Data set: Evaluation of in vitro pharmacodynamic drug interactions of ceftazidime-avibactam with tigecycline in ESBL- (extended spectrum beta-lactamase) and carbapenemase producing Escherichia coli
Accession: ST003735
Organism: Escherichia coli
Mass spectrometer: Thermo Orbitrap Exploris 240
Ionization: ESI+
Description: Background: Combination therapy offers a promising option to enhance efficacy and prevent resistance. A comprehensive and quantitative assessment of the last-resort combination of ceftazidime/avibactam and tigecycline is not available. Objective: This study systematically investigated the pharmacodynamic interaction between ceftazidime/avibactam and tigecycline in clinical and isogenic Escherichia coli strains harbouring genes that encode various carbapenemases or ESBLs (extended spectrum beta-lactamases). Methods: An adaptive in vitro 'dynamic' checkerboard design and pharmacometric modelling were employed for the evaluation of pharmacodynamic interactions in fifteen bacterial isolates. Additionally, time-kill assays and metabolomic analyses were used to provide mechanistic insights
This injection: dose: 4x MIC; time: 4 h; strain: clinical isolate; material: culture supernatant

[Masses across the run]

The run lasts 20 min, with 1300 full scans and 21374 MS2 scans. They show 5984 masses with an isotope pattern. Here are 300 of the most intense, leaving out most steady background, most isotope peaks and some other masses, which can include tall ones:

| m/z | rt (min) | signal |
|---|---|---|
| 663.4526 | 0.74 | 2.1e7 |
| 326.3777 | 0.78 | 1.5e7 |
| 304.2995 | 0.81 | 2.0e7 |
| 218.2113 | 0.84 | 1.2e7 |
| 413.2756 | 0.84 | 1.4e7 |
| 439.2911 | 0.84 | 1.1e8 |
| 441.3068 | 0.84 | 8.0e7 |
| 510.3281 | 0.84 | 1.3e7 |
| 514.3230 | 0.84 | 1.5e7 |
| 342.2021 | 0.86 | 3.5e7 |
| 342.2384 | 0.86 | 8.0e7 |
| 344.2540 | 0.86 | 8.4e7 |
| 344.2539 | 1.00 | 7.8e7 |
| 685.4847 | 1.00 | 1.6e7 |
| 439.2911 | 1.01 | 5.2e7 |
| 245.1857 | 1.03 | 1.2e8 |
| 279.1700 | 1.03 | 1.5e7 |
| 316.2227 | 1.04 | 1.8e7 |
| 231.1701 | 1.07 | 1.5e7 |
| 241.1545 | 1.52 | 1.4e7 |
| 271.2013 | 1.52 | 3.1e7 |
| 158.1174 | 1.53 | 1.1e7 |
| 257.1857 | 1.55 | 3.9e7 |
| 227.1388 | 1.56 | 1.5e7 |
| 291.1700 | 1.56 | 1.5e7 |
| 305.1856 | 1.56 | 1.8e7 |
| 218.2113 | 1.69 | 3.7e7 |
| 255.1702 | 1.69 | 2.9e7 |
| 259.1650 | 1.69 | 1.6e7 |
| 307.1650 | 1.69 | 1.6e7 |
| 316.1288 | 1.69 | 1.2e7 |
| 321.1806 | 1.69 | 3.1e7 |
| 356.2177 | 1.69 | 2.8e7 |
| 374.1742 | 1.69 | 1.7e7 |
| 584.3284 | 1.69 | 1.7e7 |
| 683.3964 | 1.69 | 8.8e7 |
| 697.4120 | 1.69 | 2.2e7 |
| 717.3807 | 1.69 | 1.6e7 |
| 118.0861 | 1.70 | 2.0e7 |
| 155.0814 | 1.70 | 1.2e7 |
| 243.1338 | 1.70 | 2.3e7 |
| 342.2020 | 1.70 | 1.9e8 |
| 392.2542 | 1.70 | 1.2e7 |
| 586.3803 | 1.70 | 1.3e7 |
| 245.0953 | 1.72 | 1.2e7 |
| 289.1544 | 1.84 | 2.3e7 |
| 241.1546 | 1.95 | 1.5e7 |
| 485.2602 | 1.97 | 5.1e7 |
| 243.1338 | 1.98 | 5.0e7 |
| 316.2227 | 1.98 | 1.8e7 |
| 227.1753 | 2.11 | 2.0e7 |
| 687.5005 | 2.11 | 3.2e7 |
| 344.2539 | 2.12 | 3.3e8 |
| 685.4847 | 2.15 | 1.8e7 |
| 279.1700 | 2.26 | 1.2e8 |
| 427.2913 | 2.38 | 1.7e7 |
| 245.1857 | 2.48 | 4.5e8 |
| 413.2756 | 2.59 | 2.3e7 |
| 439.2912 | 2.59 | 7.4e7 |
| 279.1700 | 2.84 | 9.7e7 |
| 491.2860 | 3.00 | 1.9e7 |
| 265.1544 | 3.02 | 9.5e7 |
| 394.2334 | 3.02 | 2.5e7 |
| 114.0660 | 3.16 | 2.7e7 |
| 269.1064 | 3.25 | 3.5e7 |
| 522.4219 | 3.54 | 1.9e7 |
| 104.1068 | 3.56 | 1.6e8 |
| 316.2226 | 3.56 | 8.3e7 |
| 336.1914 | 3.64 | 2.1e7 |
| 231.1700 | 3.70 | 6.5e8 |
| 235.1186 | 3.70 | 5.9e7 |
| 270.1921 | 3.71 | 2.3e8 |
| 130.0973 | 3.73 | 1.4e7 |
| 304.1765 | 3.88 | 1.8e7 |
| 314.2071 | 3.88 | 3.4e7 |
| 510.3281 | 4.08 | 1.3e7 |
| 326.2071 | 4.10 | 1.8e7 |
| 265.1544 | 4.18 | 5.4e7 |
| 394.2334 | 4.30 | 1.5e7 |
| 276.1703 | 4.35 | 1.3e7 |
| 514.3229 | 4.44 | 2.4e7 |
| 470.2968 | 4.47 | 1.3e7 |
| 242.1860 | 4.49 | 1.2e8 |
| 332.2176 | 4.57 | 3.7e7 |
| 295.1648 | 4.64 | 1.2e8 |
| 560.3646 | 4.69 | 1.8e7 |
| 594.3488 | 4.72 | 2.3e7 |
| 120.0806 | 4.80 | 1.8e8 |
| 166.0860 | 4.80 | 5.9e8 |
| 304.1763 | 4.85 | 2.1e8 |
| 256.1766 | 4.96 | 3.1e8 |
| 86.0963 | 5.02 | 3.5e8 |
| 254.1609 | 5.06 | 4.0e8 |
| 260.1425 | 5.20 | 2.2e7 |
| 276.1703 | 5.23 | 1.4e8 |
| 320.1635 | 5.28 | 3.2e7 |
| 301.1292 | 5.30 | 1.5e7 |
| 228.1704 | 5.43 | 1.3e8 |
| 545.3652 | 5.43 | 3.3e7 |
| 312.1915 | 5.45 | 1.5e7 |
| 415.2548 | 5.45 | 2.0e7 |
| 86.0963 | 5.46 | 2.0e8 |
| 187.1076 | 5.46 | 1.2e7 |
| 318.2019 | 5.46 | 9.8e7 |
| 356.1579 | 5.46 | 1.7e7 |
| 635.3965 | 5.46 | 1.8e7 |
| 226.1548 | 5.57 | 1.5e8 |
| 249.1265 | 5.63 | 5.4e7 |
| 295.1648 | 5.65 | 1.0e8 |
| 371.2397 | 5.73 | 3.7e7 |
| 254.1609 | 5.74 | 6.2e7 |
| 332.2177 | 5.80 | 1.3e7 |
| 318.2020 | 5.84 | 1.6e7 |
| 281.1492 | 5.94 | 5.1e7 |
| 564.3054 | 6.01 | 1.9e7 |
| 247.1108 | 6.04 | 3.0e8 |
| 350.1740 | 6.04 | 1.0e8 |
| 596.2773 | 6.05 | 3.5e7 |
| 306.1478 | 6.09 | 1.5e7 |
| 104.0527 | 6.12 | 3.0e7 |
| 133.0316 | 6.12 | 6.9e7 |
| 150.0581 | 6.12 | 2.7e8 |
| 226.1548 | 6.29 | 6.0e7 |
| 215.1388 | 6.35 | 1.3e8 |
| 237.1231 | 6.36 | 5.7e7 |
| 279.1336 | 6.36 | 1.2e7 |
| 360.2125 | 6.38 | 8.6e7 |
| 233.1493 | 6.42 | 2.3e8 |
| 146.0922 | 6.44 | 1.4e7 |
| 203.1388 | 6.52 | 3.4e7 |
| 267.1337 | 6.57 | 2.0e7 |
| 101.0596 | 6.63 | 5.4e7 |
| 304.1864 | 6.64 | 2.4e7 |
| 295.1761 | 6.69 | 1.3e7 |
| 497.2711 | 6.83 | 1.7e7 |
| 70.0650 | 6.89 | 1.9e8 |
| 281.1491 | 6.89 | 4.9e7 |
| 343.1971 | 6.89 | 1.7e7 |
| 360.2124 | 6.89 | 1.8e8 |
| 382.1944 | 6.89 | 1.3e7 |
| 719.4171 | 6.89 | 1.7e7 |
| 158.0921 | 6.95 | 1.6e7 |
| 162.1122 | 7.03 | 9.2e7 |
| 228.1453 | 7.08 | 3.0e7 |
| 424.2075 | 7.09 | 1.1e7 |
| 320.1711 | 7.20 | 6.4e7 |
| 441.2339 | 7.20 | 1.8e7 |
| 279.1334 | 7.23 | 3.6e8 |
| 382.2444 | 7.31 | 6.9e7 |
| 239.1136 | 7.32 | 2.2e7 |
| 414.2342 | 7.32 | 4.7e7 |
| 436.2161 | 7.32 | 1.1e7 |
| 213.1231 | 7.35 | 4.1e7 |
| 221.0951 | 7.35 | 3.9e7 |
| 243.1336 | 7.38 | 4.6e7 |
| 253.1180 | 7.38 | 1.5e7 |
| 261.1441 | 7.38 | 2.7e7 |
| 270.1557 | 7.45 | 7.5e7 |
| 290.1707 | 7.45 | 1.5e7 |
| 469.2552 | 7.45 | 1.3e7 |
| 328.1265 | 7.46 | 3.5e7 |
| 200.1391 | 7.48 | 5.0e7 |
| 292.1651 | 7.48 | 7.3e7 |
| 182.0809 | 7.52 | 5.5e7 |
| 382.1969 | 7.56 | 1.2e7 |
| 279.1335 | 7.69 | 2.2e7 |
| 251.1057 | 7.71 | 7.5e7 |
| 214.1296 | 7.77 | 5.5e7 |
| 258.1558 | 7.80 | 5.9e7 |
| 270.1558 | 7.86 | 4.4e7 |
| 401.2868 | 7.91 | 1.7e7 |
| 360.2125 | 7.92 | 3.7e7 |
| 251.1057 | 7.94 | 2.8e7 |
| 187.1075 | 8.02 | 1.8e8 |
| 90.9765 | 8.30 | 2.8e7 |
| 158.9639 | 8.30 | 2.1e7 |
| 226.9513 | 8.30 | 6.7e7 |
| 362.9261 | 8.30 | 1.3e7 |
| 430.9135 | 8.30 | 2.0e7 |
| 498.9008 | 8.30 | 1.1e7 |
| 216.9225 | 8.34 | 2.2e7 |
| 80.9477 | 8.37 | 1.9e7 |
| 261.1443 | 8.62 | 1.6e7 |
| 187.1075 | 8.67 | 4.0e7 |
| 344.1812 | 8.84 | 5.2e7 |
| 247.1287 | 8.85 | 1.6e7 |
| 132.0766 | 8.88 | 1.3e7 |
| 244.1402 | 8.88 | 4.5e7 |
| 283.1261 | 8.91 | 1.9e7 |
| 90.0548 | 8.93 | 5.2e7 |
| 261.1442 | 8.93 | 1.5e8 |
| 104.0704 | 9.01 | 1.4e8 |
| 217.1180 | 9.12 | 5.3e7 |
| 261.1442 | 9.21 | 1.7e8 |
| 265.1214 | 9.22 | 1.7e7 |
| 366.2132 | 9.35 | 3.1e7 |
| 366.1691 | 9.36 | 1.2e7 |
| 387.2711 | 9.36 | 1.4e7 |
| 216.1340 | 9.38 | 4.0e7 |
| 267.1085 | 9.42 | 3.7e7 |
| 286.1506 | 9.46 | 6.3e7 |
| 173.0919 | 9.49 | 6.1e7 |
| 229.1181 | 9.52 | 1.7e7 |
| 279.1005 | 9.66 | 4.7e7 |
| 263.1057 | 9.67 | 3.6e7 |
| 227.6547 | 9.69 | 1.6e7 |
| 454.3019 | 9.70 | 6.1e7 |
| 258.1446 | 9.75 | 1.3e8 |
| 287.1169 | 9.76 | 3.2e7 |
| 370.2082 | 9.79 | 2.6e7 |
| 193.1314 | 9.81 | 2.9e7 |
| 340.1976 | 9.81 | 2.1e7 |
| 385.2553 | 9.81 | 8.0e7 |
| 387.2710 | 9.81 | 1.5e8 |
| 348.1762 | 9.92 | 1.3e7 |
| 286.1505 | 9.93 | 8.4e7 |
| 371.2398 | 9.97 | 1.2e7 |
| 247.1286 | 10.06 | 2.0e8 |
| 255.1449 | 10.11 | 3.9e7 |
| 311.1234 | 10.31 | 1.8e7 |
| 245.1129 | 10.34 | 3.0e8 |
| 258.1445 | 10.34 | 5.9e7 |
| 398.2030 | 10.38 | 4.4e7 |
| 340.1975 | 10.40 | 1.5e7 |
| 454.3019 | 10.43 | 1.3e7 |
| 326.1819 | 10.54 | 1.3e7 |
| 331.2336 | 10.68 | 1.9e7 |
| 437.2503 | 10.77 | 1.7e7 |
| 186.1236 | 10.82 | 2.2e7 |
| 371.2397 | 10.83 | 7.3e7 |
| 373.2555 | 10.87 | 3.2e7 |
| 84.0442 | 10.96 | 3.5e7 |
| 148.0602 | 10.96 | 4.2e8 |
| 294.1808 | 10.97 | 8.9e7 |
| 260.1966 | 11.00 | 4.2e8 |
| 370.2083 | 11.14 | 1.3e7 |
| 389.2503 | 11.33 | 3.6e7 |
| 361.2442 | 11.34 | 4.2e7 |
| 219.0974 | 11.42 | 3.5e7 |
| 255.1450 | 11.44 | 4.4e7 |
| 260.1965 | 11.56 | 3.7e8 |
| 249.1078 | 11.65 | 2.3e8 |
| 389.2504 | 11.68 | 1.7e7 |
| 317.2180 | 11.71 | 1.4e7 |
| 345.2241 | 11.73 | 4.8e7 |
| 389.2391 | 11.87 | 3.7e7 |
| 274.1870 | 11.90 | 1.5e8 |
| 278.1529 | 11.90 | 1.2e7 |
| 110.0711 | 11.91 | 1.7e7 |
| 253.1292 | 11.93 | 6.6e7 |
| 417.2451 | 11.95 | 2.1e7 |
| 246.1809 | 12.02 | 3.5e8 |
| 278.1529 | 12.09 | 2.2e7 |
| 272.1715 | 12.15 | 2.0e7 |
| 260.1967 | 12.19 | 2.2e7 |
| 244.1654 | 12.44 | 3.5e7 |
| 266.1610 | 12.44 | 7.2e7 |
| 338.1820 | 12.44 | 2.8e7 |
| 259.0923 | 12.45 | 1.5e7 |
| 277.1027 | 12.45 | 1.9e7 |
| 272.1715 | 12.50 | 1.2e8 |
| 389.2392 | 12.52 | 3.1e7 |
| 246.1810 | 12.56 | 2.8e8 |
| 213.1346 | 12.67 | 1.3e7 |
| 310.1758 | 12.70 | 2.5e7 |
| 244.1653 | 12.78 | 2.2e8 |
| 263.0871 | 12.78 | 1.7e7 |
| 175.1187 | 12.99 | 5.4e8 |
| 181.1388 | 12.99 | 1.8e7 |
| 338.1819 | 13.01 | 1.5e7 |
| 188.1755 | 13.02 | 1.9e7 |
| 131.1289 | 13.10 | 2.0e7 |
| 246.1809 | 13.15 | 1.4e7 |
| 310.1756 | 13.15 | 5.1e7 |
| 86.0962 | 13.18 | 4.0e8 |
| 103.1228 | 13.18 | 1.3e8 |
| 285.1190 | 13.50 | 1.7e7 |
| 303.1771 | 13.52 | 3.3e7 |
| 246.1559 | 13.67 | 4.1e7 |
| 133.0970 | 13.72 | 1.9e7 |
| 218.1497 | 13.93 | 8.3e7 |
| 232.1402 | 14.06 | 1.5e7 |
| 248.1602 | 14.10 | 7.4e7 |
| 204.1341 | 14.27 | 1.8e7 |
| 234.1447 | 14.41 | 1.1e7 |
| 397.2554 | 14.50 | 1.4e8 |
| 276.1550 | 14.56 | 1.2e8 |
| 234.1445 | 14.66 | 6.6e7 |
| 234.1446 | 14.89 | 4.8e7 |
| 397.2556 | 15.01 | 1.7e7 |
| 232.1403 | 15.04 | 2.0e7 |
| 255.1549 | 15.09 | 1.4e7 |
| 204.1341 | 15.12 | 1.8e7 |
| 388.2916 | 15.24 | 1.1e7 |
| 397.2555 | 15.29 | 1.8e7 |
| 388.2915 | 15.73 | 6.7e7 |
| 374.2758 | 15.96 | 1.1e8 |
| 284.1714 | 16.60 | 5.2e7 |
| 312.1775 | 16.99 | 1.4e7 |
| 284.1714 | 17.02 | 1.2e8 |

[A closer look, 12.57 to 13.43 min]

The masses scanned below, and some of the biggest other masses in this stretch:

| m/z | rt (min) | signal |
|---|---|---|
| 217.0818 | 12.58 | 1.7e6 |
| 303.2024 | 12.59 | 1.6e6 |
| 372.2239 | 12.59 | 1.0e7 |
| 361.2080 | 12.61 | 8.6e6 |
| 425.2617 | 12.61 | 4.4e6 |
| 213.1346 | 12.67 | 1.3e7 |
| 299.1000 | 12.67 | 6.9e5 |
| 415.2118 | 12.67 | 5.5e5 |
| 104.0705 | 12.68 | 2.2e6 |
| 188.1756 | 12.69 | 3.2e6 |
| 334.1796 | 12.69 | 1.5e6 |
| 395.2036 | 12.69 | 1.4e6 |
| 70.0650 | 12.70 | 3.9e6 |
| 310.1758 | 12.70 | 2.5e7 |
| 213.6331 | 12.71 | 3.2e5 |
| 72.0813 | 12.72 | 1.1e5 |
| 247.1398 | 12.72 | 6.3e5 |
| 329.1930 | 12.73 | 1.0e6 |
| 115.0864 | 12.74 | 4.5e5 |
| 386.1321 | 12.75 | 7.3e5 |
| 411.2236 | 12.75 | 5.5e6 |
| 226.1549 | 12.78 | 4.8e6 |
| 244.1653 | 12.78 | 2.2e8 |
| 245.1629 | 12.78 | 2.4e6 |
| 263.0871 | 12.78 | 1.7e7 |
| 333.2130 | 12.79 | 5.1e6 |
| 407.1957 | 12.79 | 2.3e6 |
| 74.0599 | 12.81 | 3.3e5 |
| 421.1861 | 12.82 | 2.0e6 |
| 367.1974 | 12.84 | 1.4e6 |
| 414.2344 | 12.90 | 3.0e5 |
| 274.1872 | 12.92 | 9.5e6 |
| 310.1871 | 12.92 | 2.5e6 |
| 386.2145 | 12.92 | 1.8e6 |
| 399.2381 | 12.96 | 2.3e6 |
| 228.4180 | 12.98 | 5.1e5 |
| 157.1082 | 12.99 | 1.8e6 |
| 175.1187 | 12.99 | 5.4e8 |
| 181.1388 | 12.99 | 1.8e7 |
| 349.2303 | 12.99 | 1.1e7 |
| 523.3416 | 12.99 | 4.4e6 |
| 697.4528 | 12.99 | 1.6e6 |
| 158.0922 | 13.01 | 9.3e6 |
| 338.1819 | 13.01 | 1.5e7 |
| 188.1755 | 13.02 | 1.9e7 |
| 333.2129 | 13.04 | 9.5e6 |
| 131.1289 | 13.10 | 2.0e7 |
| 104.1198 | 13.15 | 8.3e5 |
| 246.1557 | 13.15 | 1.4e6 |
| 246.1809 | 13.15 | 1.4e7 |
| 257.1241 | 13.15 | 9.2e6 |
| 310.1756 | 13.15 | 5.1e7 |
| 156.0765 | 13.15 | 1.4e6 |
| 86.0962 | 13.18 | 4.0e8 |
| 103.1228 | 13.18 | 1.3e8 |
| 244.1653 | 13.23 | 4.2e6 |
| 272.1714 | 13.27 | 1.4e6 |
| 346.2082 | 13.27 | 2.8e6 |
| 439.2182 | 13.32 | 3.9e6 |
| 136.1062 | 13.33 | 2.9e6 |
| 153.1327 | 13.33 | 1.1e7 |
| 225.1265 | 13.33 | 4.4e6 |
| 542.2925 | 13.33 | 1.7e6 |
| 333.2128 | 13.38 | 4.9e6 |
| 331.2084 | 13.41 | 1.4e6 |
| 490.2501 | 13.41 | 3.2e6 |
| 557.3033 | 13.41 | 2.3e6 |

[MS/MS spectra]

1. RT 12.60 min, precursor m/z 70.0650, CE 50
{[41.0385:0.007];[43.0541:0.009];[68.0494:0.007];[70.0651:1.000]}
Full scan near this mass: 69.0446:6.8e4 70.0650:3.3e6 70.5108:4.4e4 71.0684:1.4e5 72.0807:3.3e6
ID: Ion formula C4H8N+; adduct and structure open. May be an in-source fragment.
Fragment ions: 41.0385 C3H5+ (loss of CH3N); 43.0541 C3H7+ (loss of HCN); 70.0651 C4H8N+ (precursor)

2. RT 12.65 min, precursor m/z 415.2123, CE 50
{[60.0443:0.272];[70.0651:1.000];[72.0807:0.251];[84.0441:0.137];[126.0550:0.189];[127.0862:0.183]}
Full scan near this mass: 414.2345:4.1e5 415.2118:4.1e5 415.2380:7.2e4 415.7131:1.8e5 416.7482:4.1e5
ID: Tentative formulas, best first: C25H27N4O2+, score 0.83. If right, neutral C25H26N4O2, [M+H]+. If C25H27N4O2+: peaks explained: 127.0862 C6H11N2O+, 126.0550 C6H8NO2+, 84.0441 C4H6NO+, 72.0807 C4H10N+, 70.0651 C4H8N+, 60.0443 C2H6NO+. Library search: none.

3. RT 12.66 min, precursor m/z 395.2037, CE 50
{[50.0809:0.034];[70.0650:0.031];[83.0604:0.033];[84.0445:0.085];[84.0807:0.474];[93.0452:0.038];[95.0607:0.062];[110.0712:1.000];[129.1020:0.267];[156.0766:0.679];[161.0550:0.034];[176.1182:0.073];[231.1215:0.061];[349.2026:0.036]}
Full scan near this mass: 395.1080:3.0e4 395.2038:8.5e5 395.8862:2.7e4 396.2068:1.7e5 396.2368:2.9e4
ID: C17H27N6O5+; most likely C17H28N6O6 as [M+H-H2O]+. No structure assigned.
Fragment ions: 84.0445 C4H6NO+; 84.0807 C5H10N+; 95.0607 C5H7N2+; 110.0712 C5H8N3+; 129.1020 C6H13N2O+; 156.0766 C6H10N3O2+; 176.1182 C10H14N3+
Chance of each structure for C17H26N6O5 [M+H]+: NCCCCC(NC(=O)C1CCC(=O)N1)C(=O)NC(Cc1cnc[nH]1)C(=O)O (in silico) 9%; PyroGlu-His-Lys, NCCCCC(NC(=O)C(Cc1cnc[nH]1)NC(=O)C1CCC(=O)N1)C(=O)O 3%; other 88%

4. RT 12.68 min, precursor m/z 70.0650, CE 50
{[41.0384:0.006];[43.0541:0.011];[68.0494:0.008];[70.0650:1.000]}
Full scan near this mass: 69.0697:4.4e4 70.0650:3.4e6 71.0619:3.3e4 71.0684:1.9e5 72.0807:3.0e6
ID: Ion formula C4H8N+; adduct and structure open.
Fragment ions: 41.0384 C3H5+ (loss of CH3N); 43.0541 C3H7+ (loss of HCN); 70.0650 C4H8N+ (precursor)

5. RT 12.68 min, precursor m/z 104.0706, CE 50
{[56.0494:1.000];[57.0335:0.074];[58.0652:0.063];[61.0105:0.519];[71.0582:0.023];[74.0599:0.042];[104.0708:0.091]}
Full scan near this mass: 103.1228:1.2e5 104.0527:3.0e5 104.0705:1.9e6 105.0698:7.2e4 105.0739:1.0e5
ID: C4H10NO2+; most likely C4H9NO2 as [M+H]+. No structure assigned.
Fragment ions: 56.0494 C3H6N+ (loss of CH4O2); 57.0335 C3H5O+ (loss of CH5NO); 58.0652 C3H8N+ (loss of CH2O2); 74.0599 C3H8NO+ (loss of CH2O); 104.0708 C4H10NO2+ (precursor)
Chance of each structure for C4H9NO2 [M+H]+: (3-aminooxetan-3-yl)methanol, NC1(CO)COC1 11%; other 89%

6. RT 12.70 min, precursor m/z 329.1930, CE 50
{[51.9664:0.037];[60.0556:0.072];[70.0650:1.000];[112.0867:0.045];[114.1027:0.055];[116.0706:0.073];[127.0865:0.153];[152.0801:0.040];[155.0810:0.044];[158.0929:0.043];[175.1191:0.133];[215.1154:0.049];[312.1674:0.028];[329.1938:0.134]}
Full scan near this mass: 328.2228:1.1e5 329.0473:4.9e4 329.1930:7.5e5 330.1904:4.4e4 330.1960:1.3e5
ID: Tentatively H-Gly-Pro-Arg-OH, NCC(=O)N1CCCC1C(=O)NC(CCCN=C(N)N)C(=O)O or a related isomer (C13H24N6O4, [M+H]+). Class: Polypeptides.
Fragment ions: 70.0650 C4H8N+; 112.0867 C5H10N3+; 114.1027 C5H12N3+; 116.0706 C5H10NO2+; 127.0865 C6H11N2O+; 155.0810 C7H11N2O2+; 158.0929 C6H12N3O2+; 175.1191 C6H15N4O2+; 329.1938 C13H25N6O4+ (precursor)

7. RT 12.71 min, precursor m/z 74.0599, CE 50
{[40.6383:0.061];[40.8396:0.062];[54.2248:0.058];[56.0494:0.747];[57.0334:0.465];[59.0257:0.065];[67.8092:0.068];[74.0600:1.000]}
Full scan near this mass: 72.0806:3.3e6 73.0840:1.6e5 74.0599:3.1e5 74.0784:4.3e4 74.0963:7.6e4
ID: C3H8NO+; most likely C3H7NO as [M+H]+. No structure assigned.
Fragment ions: 56.0494 C3H6N+ (loss of H2O); 57.0334 C3H5O+ (loss of NH3); 74.0600 C3H8NO+ (precursor)
Chance of each structure for C3H7NO [M+H]+: Propanamide, CCC(N)=O 35%; Aminoacetone, CC(=O)CN 10%; N-Methylacetamide, CNC(C)=O 9%; other 46%

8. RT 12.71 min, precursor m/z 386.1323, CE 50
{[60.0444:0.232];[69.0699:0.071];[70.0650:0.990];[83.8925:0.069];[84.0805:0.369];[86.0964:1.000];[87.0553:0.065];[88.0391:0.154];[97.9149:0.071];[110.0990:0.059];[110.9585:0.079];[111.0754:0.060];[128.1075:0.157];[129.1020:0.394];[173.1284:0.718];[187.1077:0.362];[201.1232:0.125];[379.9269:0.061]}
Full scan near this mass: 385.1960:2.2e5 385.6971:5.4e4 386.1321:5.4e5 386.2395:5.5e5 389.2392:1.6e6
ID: C12H25N3O9P+; most likely C12H24N3O9P as [M+H]+. No structure assigned. The spectrum may be mixed.
Fragment ions: 60.0444 C2H6NO+; 69.0699 C5H9+; 70.0650 C4H8N+; 84.0805 C5H10N+; 86.0964 C5H12N+; 87.0553 C3H7N2O+; 88.0391 C3H6NO2+; 128.1075 C7H14NO+; 129.1020 C6H13N2O+; 173.1284 C8H17N2O2+; 187.1077 C8H15N2O3+; 201.1232 C9H17N2O3+
Chance of each structure for C12H24N3O9P [M+H]+: CC(C)CC(NC(=O)C(N)CO)C(=O)NC(COP(=O)(O)O)C(=O)O (in silico) 7%; CCC(C)C(NC(=O)C(N)CO)C(=O)NC(COP(=O)(O)O)C(=O)O (in silico) 4%; other 89%

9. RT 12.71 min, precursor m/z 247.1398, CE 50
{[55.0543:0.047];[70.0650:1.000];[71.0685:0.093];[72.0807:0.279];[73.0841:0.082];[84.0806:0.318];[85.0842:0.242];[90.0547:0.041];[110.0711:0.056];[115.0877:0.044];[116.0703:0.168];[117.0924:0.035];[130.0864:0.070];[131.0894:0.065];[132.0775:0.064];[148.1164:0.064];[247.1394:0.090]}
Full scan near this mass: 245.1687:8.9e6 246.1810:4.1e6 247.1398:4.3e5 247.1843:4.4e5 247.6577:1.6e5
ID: Best ion formula, uncertain: C9H19N4O4+. Class: Carboxylic acids and derivatives. The spectrum may be mixed.
Fragment ions: 55.0543 C4H7+; 70.0650 C4H8N+; 72.0807 C4H10N+; 84.0806 C5H10N+; 90.0547 C3H8NO2+; 110.0711 C5H8N3+; 116.0703 C5H10NO2+; 130.0864 C6H12NO2+; 132.0775 C4H10N3O2+; 247.1394 C9H19N4O4+ (precursor)

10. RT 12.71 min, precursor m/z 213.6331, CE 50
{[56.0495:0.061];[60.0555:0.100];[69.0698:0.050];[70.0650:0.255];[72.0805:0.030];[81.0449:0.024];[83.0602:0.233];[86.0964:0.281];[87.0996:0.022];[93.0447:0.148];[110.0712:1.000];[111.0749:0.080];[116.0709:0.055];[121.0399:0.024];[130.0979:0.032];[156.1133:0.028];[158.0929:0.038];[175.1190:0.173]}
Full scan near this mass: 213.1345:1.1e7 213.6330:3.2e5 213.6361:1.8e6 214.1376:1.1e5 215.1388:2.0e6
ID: No confident formula. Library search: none. The spectrum may be mixed.

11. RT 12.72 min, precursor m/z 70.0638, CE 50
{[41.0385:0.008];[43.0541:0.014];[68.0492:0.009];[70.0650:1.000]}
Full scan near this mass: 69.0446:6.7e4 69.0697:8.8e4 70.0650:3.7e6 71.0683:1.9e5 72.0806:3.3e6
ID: Best ion formula, uncertain: C4H8N+.
Fragment ions: 41.0385 C3H5+ (loss of CH3N); 43.0541 C3H7+ (loss of HCN); 70.0650 C4H8N+ (precursor)

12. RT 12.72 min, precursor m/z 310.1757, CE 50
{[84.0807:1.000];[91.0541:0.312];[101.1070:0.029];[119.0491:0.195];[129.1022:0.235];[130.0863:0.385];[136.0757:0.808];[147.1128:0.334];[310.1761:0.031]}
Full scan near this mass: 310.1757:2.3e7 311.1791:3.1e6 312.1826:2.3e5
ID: [M+H]+ of C15H23N3O4; probably tyrosyllysine, NCCCCC(NC(=O)C(N)Cc1ccc(O)cc1)C(=O)O or a near isomer. Class: Carboxylic acids and derivatives.
Fragment ions: 84.0807 C5H10N+; 91.0541 C7H7+; 119.0491 C8H7O+; 129.1022 C6H13N2O+; 130.0863 C6H12NO2+; 136.0757 C8H10NO+; 147.1128 C6H15N2O2+; 310.1761 C15H24N3O4+ (precursor)

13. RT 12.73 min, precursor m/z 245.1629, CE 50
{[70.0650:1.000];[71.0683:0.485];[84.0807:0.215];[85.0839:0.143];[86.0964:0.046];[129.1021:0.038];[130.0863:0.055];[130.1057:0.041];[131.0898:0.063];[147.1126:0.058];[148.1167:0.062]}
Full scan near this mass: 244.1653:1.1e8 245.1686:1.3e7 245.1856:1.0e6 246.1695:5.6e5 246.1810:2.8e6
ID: Fragments with one fitting formula: 84.0807 C5H10N+, 70.0650 C4H8N+. No confident formula. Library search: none. The spectrum may be mixed.

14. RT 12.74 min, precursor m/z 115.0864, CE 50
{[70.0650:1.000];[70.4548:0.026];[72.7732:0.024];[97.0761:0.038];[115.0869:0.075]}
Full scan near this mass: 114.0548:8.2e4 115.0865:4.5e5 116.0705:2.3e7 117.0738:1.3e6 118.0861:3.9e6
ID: Ion formula C5H11N2O+; adduct and structure open. May be an in-source fragment.
Fragment ions: 70.0650 C4H8N+ (loss of CH3NO); 115.0869 C5H11N2O+ (precursor)

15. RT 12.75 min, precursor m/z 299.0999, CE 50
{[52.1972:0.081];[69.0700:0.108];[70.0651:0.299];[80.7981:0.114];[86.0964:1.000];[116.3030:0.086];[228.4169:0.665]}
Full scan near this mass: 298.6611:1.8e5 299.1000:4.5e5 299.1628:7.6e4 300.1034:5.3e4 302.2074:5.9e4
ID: Tentatively Leu-Glu, CC(C)CC(N)C(=O)NC(CCC(=O)O)C(=O)O or a related isomer (C11H20N2O5, [M+K]+). Class: Carboxylic acids and derivatives. This ion alone may not settle the call.
Fragment ions: 69.0700 C5H9+; 70.0651 C4H8N+; 86.0964 C5H12N+

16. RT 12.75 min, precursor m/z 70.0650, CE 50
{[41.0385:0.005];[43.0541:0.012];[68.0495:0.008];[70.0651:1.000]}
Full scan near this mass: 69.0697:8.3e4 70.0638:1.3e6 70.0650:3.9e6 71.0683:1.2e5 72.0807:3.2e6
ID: Ion formula C4H8N+; adduct and structure open.
Fragment ions: 41.0385 C3H5+ (loss of CH3N); 43.0541 C3H7+ (loss of HCN); 70.0651 C4H8N+ (precursor)

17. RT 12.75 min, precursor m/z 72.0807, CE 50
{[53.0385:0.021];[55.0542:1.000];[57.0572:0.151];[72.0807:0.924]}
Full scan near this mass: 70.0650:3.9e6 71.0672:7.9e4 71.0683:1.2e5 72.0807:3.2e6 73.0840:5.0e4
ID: Ion formula C4H10N+; adduct and structure open.
Fragment ions: 55.0542 C4H7+ (loss of NH3); 72.0807 C4H10N+ (precursor)

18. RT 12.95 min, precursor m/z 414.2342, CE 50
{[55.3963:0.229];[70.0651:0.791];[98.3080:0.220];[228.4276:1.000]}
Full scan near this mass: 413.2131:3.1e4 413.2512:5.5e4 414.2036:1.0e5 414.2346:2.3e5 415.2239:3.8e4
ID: Ion formula C18H32N5O6+; adduct and structure open. A better scan would help confirm this. Some main peaks are unassigned, so the spectrum may be mixed.

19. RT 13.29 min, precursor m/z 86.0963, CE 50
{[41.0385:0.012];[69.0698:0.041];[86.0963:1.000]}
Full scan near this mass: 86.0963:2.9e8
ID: Ion formula C5H12N+; adduct and structure open. May be an in-source fragment.
Fragment ions: 41.0385 C3H5+ (loss of C2H7N); 69.0698 C5H9+ (loss of NH3); 86.0963 C5H12N+ (precursor)

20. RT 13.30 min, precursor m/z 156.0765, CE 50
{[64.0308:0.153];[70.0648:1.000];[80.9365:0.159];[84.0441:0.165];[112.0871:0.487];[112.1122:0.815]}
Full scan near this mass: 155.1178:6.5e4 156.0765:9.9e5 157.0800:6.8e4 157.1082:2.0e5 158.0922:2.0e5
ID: Tentatively histidine, NC(Cc1c[nH]cn1)C(=O)O (C6H9N3O2, [M+H]+).
Fragment ions: 64.0308 C5H4+•; 70.0648 C4H8N+ (loss of C2H2N2O2); 84.0441 C4H6NO+ (loss of C2H4N2O); 112.0871 C5H10N3+ (loss of CO2)
Chance of each structure for C6H9N3O2 [M+H]+: histidine, NC(Cc1c[nH]cn1)C(=O)O 50%; other 50%

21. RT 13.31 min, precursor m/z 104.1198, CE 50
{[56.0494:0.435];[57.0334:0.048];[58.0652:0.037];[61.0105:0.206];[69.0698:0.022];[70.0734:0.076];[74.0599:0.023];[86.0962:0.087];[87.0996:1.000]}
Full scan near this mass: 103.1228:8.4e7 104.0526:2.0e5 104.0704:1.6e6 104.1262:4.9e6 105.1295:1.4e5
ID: No confident formula. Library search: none. The spectrum may be mixed.

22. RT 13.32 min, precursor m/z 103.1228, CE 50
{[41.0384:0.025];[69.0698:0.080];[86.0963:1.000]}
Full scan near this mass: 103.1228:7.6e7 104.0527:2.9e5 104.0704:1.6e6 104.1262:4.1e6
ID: Ion formula C5H15N2+; adduct and structure open. Class: Organonitrogen compounds. May be an in-source fragment.
Fragment ions: 86.0963 C5H12N+ (loss of NH3)

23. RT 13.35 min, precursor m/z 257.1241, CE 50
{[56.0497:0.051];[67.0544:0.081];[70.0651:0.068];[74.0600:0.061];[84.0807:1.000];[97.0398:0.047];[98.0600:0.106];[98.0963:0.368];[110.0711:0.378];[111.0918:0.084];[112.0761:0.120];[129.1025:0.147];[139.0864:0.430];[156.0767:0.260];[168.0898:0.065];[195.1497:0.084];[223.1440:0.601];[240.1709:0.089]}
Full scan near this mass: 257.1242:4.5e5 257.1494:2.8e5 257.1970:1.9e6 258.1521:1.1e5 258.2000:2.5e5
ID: C10H17N4O4+; most likely C10H16N4O4 as [M+H]+. No structure assigned. A better scan would help confirm this. The spectrum may be mixed.
Fragment ions: 56.0497 C3H6N+; 67.0544 C5H7+; 70.0651 C4H8N+; 74.0600 C3H8NO+; 84.0807 C5H10N+; 97.0398 C4H5N2O+; 98.0600 C5H8NO+; 98.0963 C6H12N+; 110.0711 C5H8N3+; 111.0918 C6H11N2+; 129.1025 C6H13N2O+; 139.0864 C7H11N2O+; 156.0767 C6H10N3O2+
Chance of each structure for C10H16N4O4 [M+H]+: Thr-His, CC(O)C(N)C(=O)NC(Cc1cnc[nH]1)C(=O)O 21%; other 79%

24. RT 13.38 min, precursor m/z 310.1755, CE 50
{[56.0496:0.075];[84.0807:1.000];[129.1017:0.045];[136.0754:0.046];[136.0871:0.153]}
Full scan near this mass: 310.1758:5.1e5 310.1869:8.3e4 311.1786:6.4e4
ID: Tentatively H-Lys-Tyr-OH, NCCCCC(N)C(=O)NC(Cc1ccc(O)cc1)C(=O)O or a related isomer (C15H23N3O4, [M+H]+). Class: Carboxylic acids and derivatives.
Fragment ions: 56.0496 C3H6N+; 84.0807 C5H10N+; 129.1017 C6H13N2O+; 136.0754 C8H10NO+; 136.0871 C7H10N3+

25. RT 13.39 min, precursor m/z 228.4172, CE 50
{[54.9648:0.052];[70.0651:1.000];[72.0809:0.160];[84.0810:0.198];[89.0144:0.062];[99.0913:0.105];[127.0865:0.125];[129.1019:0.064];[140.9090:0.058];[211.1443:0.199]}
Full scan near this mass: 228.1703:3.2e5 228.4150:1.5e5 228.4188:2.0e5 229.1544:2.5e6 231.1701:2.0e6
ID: No confident formula. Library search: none. The spectrum may be mixed.

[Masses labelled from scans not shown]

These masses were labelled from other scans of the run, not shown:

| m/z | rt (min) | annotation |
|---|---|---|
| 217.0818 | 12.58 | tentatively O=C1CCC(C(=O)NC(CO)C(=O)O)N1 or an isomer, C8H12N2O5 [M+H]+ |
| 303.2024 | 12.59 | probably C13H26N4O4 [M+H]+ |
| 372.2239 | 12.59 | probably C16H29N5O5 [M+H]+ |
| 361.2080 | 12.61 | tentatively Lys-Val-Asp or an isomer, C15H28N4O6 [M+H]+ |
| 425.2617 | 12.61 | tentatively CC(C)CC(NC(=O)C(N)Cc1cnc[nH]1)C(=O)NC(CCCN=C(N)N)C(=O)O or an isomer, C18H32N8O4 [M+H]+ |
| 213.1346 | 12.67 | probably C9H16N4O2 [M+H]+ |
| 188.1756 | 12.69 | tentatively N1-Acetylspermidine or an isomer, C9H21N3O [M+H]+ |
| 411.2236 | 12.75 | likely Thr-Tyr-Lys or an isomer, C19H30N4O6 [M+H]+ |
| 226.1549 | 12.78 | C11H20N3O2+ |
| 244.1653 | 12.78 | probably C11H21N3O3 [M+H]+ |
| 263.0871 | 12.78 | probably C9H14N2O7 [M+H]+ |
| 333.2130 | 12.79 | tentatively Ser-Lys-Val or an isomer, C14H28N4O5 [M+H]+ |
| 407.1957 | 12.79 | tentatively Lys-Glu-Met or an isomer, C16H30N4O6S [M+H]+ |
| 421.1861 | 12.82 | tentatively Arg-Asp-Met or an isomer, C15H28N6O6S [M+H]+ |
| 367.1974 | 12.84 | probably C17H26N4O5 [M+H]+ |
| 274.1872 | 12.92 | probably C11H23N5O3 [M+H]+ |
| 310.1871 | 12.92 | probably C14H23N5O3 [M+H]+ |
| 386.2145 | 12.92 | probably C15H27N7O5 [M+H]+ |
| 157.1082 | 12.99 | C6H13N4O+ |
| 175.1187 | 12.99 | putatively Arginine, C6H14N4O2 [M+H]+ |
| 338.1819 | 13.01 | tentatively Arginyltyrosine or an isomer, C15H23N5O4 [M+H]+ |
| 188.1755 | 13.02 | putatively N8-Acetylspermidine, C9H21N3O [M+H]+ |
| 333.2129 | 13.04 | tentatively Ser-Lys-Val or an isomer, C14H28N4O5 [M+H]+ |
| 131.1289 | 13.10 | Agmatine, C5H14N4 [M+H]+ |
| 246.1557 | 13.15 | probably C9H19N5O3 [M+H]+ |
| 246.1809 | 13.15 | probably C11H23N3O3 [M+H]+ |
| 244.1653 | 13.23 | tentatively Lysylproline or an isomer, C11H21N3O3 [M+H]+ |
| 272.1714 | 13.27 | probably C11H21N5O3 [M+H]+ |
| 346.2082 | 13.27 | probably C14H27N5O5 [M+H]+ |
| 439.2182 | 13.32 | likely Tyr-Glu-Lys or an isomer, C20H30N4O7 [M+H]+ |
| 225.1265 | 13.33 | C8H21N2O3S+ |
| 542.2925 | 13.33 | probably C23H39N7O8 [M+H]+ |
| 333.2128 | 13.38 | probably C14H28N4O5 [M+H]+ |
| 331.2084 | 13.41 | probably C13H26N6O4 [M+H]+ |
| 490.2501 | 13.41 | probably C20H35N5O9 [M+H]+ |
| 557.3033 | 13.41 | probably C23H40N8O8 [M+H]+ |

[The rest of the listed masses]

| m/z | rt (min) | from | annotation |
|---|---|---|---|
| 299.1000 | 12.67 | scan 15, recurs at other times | tentatively Leu-Glu or an isomer, C11H20N2O5 [M+K]+ (perhaps background, or a peak's tail) |
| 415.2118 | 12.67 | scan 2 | not assigned |
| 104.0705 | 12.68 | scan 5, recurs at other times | probably C4H9NO2 [M+H]+ (perhaps background, or a peak's tail) |
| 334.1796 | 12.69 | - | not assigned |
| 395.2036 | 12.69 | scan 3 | probably C17H28N6O6 [M+H-H2O]+ |
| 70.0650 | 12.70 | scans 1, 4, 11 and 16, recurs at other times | C4H8N+ (perhaps background, or a peak's tail) |
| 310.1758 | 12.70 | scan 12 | likely tyrosyllysine or an isomer, C15H23N3O4 [M+H]+ |
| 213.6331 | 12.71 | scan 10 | not assigned |
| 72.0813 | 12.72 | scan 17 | C4H10N+ |
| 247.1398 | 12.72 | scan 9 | tentatively C9H19N4O4+ (the spectrum may be mixed) |
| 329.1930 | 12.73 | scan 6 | tentatively H-Gly-Pro-Arg-OH or an isomer, C13H24N6O4 [M+H]+ |
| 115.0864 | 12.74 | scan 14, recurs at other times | C5H11N2O+ (perhaps background, or a peak's tail) |
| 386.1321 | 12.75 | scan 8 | probably C12H24N3O9P [M+H]+ (the spectrum may be mixed) |
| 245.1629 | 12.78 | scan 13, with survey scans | probably an isotope peak of 244.1653 |
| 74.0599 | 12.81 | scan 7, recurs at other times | probably C3H7NO [M+H]+ (perhaps background, or a peak's tail) |
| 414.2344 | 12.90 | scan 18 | probably C18H32N5O6+ (the spectrum may be mixed) |
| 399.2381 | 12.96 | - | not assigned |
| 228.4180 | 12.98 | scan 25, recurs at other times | not assigned (perhaps background, or a peak's tail) |
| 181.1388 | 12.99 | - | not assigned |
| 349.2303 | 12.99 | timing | probably [2M+H]+ of the molecule that gives 175.1187 (putatively Arginine) |
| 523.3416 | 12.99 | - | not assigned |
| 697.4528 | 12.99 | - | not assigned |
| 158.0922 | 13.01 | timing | probably [M+H-NH3]+ of the molecule that gives 175.1187 (putatively Arginine) |
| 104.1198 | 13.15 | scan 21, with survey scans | probably an isotope peak of 103.1228 |
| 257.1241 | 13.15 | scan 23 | probably C10H16N4O4 [M+H]+ (the spectrum may be mixed) |
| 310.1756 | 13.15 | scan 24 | tentatively H-Lys-Tyr-OH or an isomer, C15H23N3O4 [M+H]+ |
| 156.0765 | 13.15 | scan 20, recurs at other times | tentatively histidine, C6H9N3O2 [M+H]+ (perhaps background, or a peak's tail) |
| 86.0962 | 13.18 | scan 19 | C5H12N+ |
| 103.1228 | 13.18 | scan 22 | C5H15N2+ |
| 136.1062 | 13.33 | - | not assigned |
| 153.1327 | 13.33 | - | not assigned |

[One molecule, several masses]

- At 12.99 min, 3 masses probably come from one molecule, putatively Arginine (C6H14N4O2): 175.1187 [M+H]+, 349.2303 [2M+H]+ and 158.0922 [M+H-NH3]+.